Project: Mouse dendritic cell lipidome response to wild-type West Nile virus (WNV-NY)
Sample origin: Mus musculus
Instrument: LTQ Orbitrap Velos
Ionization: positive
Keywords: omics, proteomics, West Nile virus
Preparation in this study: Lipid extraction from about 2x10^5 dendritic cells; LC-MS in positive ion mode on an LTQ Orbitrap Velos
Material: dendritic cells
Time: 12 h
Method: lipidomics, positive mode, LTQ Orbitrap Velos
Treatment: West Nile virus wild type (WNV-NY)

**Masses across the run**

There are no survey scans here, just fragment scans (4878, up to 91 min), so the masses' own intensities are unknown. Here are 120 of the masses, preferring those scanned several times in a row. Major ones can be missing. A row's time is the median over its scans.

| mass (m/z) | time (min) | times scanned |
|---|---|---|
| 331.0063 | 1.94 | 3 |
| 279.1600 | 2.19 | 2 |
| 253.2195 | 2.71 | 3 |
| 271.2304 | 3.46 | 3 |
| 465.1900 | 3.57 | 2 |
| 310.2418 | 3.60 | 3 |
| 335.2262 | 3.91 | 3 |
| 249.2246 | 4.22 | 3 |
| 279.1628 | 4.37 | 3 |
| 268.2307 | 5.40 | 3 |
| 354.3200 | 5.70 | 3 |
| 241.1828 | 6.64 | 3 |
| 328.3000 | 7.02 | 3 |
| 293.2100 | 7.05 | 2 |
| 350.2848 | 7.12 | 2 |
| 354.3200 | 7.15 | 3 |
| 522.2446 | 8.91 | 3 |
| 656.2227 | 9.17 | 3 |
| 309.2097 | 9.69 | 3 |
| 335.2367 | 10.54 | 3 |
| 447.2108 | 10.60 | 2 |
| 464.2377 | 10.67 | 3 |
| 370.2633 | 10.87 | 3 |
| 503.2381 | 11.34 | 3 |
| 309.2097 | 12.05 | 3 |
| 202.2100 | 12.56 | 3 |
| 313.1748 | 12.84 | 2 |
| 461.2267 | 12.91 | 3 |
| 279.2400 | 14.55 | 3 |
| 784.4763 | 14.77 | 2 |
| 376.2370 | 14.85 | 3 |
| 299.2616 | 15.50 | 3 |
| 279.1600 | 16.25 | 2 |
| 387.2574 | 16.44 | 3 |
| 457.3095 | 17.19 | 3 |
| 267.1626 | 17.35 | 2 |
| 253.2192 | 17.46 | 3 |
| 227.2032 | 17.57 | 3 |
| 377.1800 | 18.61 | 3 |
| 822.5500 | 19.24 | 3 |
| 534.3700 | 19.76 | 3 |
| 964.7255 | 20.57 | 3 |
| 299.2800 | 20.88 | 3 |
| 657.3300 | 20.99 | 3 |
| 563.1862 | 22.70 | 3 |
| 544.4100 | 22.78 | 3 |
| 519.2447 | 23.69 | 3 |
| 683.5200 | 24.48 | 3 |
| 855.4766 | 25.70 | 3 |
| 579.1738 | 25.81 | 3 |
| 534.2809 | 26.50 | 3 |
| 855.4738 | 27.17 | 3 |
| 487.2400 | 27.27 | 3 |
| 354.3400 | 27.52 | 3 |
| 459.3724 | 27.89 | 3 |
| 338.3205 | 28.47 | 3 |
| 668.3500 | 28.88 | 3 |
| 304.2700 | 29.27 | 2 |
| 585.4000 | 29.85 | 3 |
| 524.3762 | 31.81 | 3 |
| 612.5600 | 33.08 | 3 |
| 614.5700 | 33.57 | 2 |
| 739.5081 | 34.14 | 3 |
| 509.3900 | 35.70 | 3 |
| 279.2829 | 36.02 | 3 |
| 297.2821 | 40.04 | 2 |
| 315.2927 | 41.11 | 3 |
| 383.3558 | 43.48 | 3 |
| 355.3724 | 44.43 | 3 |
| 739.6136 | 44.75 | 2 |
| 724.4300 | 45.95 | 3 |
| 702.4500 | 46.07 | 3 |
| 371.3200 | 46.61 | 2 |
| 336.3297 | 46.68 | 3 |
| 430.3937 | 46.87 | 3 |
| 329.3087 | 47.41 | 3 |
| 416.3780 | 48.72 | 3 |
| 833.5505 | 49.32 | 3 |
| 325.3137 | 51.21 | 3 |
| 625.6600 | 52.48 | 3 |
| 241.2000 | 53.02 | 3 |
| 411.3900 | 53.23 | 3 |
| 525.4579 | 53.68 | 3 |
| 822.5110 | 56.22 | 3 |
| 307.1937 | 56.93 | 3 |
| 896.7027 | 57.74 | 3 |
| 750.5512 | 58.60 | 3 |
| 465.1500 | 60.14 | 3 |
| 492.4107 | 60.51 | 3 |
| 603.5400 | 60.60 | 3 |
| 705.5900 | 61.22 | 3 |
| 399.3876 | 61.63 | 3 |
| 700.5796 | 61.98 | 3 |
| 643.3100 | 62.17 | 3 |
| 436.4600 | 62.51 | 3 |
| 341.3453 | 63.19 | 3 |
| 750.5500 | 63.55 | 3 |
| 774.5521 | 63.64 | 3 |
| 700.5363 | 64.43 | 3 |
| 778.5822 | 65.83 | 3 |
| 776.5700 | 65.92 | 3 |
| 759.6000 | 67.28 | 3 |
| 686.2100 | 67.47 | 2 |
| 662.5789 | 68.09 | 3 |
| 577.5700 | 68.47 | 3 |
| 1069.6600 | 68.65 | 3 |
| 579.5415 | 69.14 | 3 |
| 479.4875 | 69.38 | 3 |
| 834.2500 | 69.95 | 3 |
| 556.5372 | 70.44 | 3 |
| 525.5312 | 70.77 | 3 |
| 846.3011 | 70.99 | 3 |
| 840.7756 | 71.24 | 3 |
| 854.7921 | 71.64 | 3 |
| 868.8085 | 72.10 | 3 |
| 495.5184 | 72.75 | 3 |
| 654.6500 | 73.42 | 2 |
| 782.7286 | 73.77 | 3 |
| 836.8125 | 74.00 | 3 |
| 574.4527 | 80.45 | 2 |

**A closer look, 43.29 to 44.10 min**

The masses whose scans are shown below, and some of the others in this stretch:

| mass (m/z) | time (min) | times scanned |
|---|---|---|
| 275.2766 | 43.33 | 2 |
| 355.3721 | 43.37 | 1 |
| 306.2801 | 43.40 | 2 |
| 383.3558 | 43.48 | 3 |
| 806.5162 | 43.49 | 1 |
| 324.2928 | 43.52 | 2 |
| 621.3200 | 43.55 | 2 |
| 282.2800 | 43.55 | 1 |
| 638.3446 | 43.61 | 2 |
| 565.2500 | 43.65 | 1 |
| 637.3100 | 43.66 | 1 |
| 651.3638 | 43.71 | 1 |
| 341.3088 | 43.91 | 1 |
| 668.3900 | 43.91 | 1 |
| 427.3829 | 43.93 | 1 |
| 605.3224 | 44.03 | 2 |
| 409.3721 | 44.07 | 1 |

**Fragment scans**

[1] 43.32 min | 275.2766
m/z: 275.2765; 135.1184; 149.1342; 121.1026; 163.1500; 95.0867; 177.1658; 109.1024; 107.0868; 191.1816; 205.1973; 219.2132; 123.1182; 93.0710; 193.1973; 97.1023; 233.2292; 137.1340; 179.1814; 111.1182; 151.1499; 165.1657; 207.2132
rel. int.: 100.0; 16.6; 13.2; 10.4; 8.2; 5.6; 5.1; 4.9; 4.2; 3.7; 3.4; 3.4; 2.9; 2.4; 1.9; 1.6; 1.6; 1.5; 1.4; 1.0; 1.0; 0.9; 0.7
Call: Composition C20H35+; not identified further. Likely class: Unsaturated hydrocarbons.
Fragment ions:
- 275.2765 precursor
- 233.2292 C17H29+
- 219.2132 C16H27+
- 205.1973 C15H25+
- 193.1973 C14H25+
- 191.1816 C14H23+
- 179.1814 C13H23+
- 177.1658 C13H21+
- 165.1657 C12H21+
- 163.1500 C12H19+
- 151.1499 C11H19+
- 149.1342 C11H17+
- 137.1340 C10H17+
- 135.1184 C10H15+
- 123.1182 C9H15+
- 121.1026 C9H13+
- 111.1182 C8H15+
- 109.1024 C8H13+
- 107.0868 C8H11+
- 97.1023 C7H13+
- 95.0867 C7H11+
- 93.0710 C7H9+

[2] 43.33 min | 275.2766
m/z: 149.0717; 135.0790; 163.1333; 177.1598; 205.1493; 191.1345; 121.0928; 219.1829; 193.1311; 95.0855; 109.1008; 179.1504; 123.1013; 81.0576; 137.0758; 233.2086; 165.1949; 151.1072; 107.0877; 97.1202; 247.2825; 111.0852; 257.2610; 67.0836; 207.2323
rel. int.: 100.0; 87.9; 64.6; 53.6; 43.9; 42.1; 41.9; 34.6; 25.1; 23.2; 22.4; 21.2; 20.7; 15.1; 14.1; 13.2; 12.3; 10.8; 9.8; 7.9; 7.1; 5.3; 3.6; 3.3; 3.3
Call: Composition C20H35+; not identified further. A better scan would help confirm this. Much of the strong signal is not assigned to this ion.

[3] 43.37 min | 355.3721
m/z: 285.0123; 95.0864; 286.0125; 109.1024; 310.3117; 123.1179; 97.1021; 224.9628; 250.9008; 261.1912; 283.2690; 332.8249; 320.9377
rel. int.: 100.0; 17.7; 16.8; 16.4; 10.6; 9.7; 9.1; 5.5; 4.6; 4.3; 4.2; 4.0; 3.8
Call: Reads as siloxane background ion.

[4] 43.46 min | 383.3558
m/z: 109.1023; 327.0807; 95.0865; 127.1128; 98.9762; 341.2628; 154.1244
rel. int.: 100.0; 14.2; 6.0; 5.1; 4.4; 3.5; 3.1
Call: Ion C24H47O3+, likely [M+H]+ of C24H46O3; structure open. Likely class: Fatty Acyls.
Fragment ions:
- 127.1128 C8H15O+
- 109.1023 C8H13+
- 95.0865 C7H11+

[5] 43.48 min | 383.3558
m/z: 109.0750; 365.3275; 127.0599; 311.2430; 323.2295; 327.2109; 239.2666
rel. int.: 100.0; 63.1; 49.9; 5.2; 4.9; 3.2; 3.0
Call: Best ion formula, uncertain: C24H47O3+. A better scan would help confirm this. Much of the strong signal is not assigned to this ion.

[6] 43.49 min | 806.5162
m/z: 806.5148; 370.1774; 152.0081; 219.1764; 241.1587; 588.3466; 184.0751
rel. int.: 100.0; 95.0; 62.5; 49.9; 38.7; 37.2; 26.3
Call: [M+Na]+ of C48H69N3O6; a weak lead is CC(C)Cc1cc(Cn2c(=O)n(Cc3cc(CC(C)C)c(O)c(C(C)(C)C)c3)c(=O)n(Cc3cc(CC(C)C)c(O)c(C(C)(C)C)c3)c2=O)cc(C(C)(C)C)c1O or something close to it. Likely class: Benzene and substituted derivatives.
Fragment ions:
- 806.5148 precursor
- 152.0081 C3H3N3NaO3+

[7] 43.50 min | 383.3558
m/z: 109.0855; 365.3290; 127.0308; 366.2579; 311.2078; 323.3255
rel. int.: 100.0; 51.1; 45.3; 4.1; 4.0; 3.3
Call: Best ion formula, uncertain: C24H47O3+. A better scan would help confirm this. Much of the strong signal is not assigned to this ion.

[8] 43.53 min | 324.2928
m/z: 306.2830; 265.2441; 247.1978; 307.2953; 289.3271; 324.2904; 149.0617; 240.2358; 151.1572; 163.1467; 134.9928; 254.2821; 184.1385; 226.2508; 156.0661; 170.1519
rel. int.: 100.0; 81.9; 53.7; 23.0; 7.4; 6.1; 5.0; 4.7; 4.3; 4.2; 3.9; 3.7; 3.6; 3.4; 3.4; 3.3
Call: Composition C20H38NO2+; not identified further.
Fragment ions:
- 324.2904 precursor
- 306.2830 C20H36NO+
- 240.2358 C15H30NO+

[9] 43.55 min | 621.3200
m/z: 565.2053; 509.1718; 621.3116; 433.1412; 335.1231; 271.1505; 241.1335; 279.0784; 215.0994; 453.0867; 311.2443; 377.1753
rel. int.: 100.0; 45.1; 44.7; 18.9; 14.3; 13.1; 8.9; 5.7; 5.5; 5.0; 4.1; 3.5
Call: Composition C33H51O7P2+; not identified further. A better scan would help confirm this. Much of the strong signal is not assigned to this ion.

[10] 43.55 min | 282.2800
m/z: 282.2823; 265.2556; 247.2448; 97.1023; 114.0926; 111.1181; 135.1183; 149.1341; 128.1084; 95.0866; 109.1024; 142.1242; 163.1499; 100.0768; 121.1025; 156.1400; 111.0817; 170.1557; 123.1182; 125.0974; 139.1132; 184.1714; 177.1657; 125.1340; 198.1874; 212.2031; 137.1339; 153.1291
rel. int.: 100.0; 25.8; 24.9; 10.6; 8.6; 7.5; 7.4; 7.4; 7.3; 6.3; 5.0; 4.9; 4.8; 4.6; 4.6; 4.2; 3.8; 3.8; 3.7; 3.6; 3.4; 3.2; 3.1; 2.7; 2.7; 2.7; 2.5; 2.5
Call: Tentatively the lipid FA 18:1 amide (C18H35NO, [M+H]+).
Fragment ions:
- 282.2823 precursor
- 265.2556 C18H33O+
- 247.2448 C18H31+
- 212.2031 C13H26NO+
- 198.1874 C12H24NO+
- 184.1714 C11H22NO+
- 170.1557 C10H20NO+
- 156.1400 C9H18NO+
- 153.1291 C10H17O+
- 149.1341 C11H17+
- 142.1242 C8H16NO+
- 139.1132 C9H15O+
- 137.1339 C10H17+
- 135.1183 C10H15+
- 128.1084 C7H14NO+
- 125.1340 C9H17+
- 125.0974 C8H13O+
- 123.1182 C9H15+
- 121.1025 C9H13+
- 114.0926 C6H12NO+
- 111.1181 C8H15+
- 111.0817 C7H11O+
- 109.1024 C8H13+
- 100.0768 C5H10NO+
- 97.1023 C7H13+
- 95.0866 C7H11+

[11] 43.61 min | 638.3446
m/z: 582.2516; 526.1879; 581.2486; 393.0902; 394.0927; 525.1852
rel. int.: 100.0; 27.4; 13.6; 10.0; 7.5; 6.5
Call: Best ion formula, uncertain: C33H54NO7P2+. Another ion of the same compound would help confirm this. Much of the strong signal is not assigned to this ion.

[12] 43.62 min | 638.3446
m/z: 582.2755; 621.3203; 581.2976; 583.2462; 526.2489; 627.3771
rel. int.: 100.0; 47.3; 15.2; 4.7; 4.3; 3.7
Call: Best ion formula, uncertain: C33H54NO7P2+. Another ion of the same compound would help confirm this.
Fragment ions:
- 621.3203 C33H51O7P2+
- 582.2755 C29H46NO7P2+
- 526.2489 C26H42NO6P2+

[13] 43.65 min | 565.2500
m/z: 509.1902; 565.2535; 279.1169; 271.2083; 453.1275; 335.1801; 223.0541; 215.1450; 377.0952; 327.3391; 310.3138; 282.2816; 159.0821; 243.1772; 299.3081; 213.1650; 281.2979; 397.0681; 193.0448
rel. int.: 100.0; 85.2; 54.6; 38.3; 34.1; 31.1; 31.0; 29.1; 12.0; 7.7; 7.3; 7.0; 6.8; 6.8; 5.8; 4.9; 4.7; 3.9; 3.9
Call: Best ion formula, uncertain: C29H43O7P2+.
Fragment ions:
- 565.2535 precursor
- 509.1902 C25H35O7P2+
- 453.1275 C21H27O7P2+
- 377.0952 C15H23O7P2+
- 271.2083 C19H27O+
- 243.1772 C17H23O+
- 215.1450 C15H19O+
- 213.1650 C16H21+
- 159.0821 C11H11O+

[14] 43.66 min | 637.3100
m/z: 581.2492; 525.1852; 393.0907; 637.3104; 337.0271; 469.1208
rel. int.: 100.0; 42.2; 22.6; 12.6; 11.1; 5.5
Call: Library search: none. Tentative formulas, best first: C29H49O15+, score 0.44. Losses from the precursor: C4H8 to 581.2492.

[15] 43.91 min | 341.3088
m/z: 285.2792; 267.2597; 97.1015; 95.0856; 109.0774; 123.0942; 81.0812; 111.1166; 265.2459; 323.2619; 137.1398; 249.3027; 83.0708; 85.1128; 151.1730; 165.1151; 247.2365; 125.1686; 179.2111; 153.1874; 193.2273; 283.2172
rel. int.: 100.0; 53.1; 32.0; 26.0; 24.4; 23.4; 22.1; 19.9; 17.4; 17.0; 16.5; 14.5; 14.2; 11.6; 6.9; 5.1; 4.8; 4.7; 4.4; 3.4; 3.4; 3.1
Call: Composition C21H41O3+; not identified further. A better scan would help confirm this.

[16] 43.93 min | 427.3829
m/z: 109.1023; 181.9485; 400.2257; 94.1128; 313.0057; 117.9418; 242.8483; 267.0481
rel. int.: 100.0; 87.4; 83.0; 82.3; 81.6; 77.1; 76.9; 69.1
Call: Best ion formula, uncertain: C26H51O4+. A better scan would help confirm this.

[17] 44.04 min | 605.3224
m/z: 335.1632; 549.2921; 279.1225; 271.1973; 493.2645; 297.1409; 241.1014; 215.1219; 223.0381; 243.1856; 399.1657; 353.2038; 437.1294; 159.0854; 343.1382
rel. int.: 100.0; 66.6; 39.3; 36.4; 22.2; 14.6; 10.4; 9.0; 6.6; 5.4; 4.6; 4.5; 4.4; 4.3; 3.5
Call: Composition C33H51O6P2+; not identified further. Likely class: Benzene and substituted derivatives. A better scan would help confirm this.
Fragment ions:
- 549.2921 C30H47O5P2+
- 437.1294 C21H27O6P2+

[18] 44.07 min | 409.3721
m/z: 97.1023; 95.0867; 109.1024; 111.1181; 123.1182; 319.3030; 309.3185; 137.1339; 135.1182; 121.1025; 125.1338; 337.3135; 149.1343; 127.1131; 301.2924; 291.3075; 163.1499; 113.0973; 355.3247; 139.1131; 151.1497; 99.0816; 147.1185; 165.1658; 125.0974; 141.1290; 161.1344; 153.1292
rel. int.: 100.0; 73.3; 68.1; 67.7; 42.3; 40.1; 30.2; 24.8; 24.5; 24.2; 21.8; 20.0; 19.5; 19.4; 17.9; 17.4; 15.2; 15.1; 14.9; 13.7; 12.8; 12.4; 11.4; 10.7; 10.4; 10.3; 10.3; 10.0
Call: Composition C26H49O3+; not identified further.
Fragment ions:
- 355.3247 C22H43O3+
- 337.3135 C22H41O2+
- 319.3030 C22H39O+
- 309.3185 C21H41O+
- 291.3075 C21H39+
- 165.1658 C12H21+
- 163.1499 C12H19+
- 161.1344 C12H17+
- 153.1292 C10H17O+
- 151.1497 C11H19+
- 149.1343 C11H17+
- 147.1185 C11H15+
- 141.1290 C9H17O+
- 139.1131 C9H15O+
- 137.1339 C10H17+
- 135.1182 C10H15+
- 127.1131 C8H15O+
- 125.1338 C9H17+
- 125.0974 C8H13O+
- 123.1182 C9H15+
- 121.1025 C9H13+
- 113.0973 C7H13O+
- 111.1181 C8H15+
- 109.1024 C8H13+
- 99.0816 C6H11O+
- 97.1023 C7H13+
- 95.0867 C7H11+

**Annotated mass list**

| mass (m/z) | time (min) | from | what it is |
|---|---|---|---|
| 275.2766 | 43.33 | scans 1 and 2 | C20H35+ |
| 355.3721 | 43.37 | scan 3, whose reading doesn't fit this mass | unlabelled |
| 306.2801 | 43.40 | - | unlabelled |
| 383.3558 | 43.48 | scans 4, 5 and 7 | probably C24H46O3 [M+H]+ |
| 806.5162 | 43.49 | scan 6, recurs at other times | tentatively CC(C)Cc1cc(Cn2c(=O)n(Cc3cc(CC(C)C)c(O)c(C(C)(C)C)c3)c(=O)n(Cc3cc(CC(C)C)c(O)c(C(C)(C)C)c3)c2=O)cc(C(C)(C)C)c1O or an isomer, C48H69N3O6 [M+Na]+, usually a lab contaminant (perhaps background, or a peak's tail) |
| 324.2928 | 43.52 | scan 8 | C20H38NO2+ |
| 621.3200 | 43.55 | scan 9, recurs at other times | probably C33H51O7P2+ (the spectrum may be mixed) (perhaps background, or a peak's tail) |
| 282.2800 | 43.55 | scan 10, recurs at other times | tentatively FA 18:1 amide, C18H35NO [M+H]+, usually a lab contaminant (perhaps background, or a peak's tail) |
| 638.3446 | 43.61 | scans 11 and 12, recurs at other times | tentatively C33H54NO7P2+ (the spectrum may be mixed) (perhaps background, or a peak's tail) |
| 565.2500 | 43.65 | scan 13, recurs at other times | tentatively C29H43O7P2+ (perhaps background, or a peak's tail) |
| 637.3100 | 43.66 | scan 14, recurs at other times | unlabelled (perhaps background, or a peak's tail) |
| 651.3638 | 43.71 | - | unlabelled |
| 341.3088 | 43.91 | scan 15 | probably C21H41O3+ |
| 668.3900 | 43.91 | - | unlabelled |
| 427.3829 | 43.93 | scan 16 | tentatively C26H51O4+ |
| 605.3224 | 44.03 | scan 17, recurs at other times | probably C33H51O6P2+ (perhaps background, or a peak's tail) |
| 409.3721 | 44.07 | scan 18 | C26H49O3+ |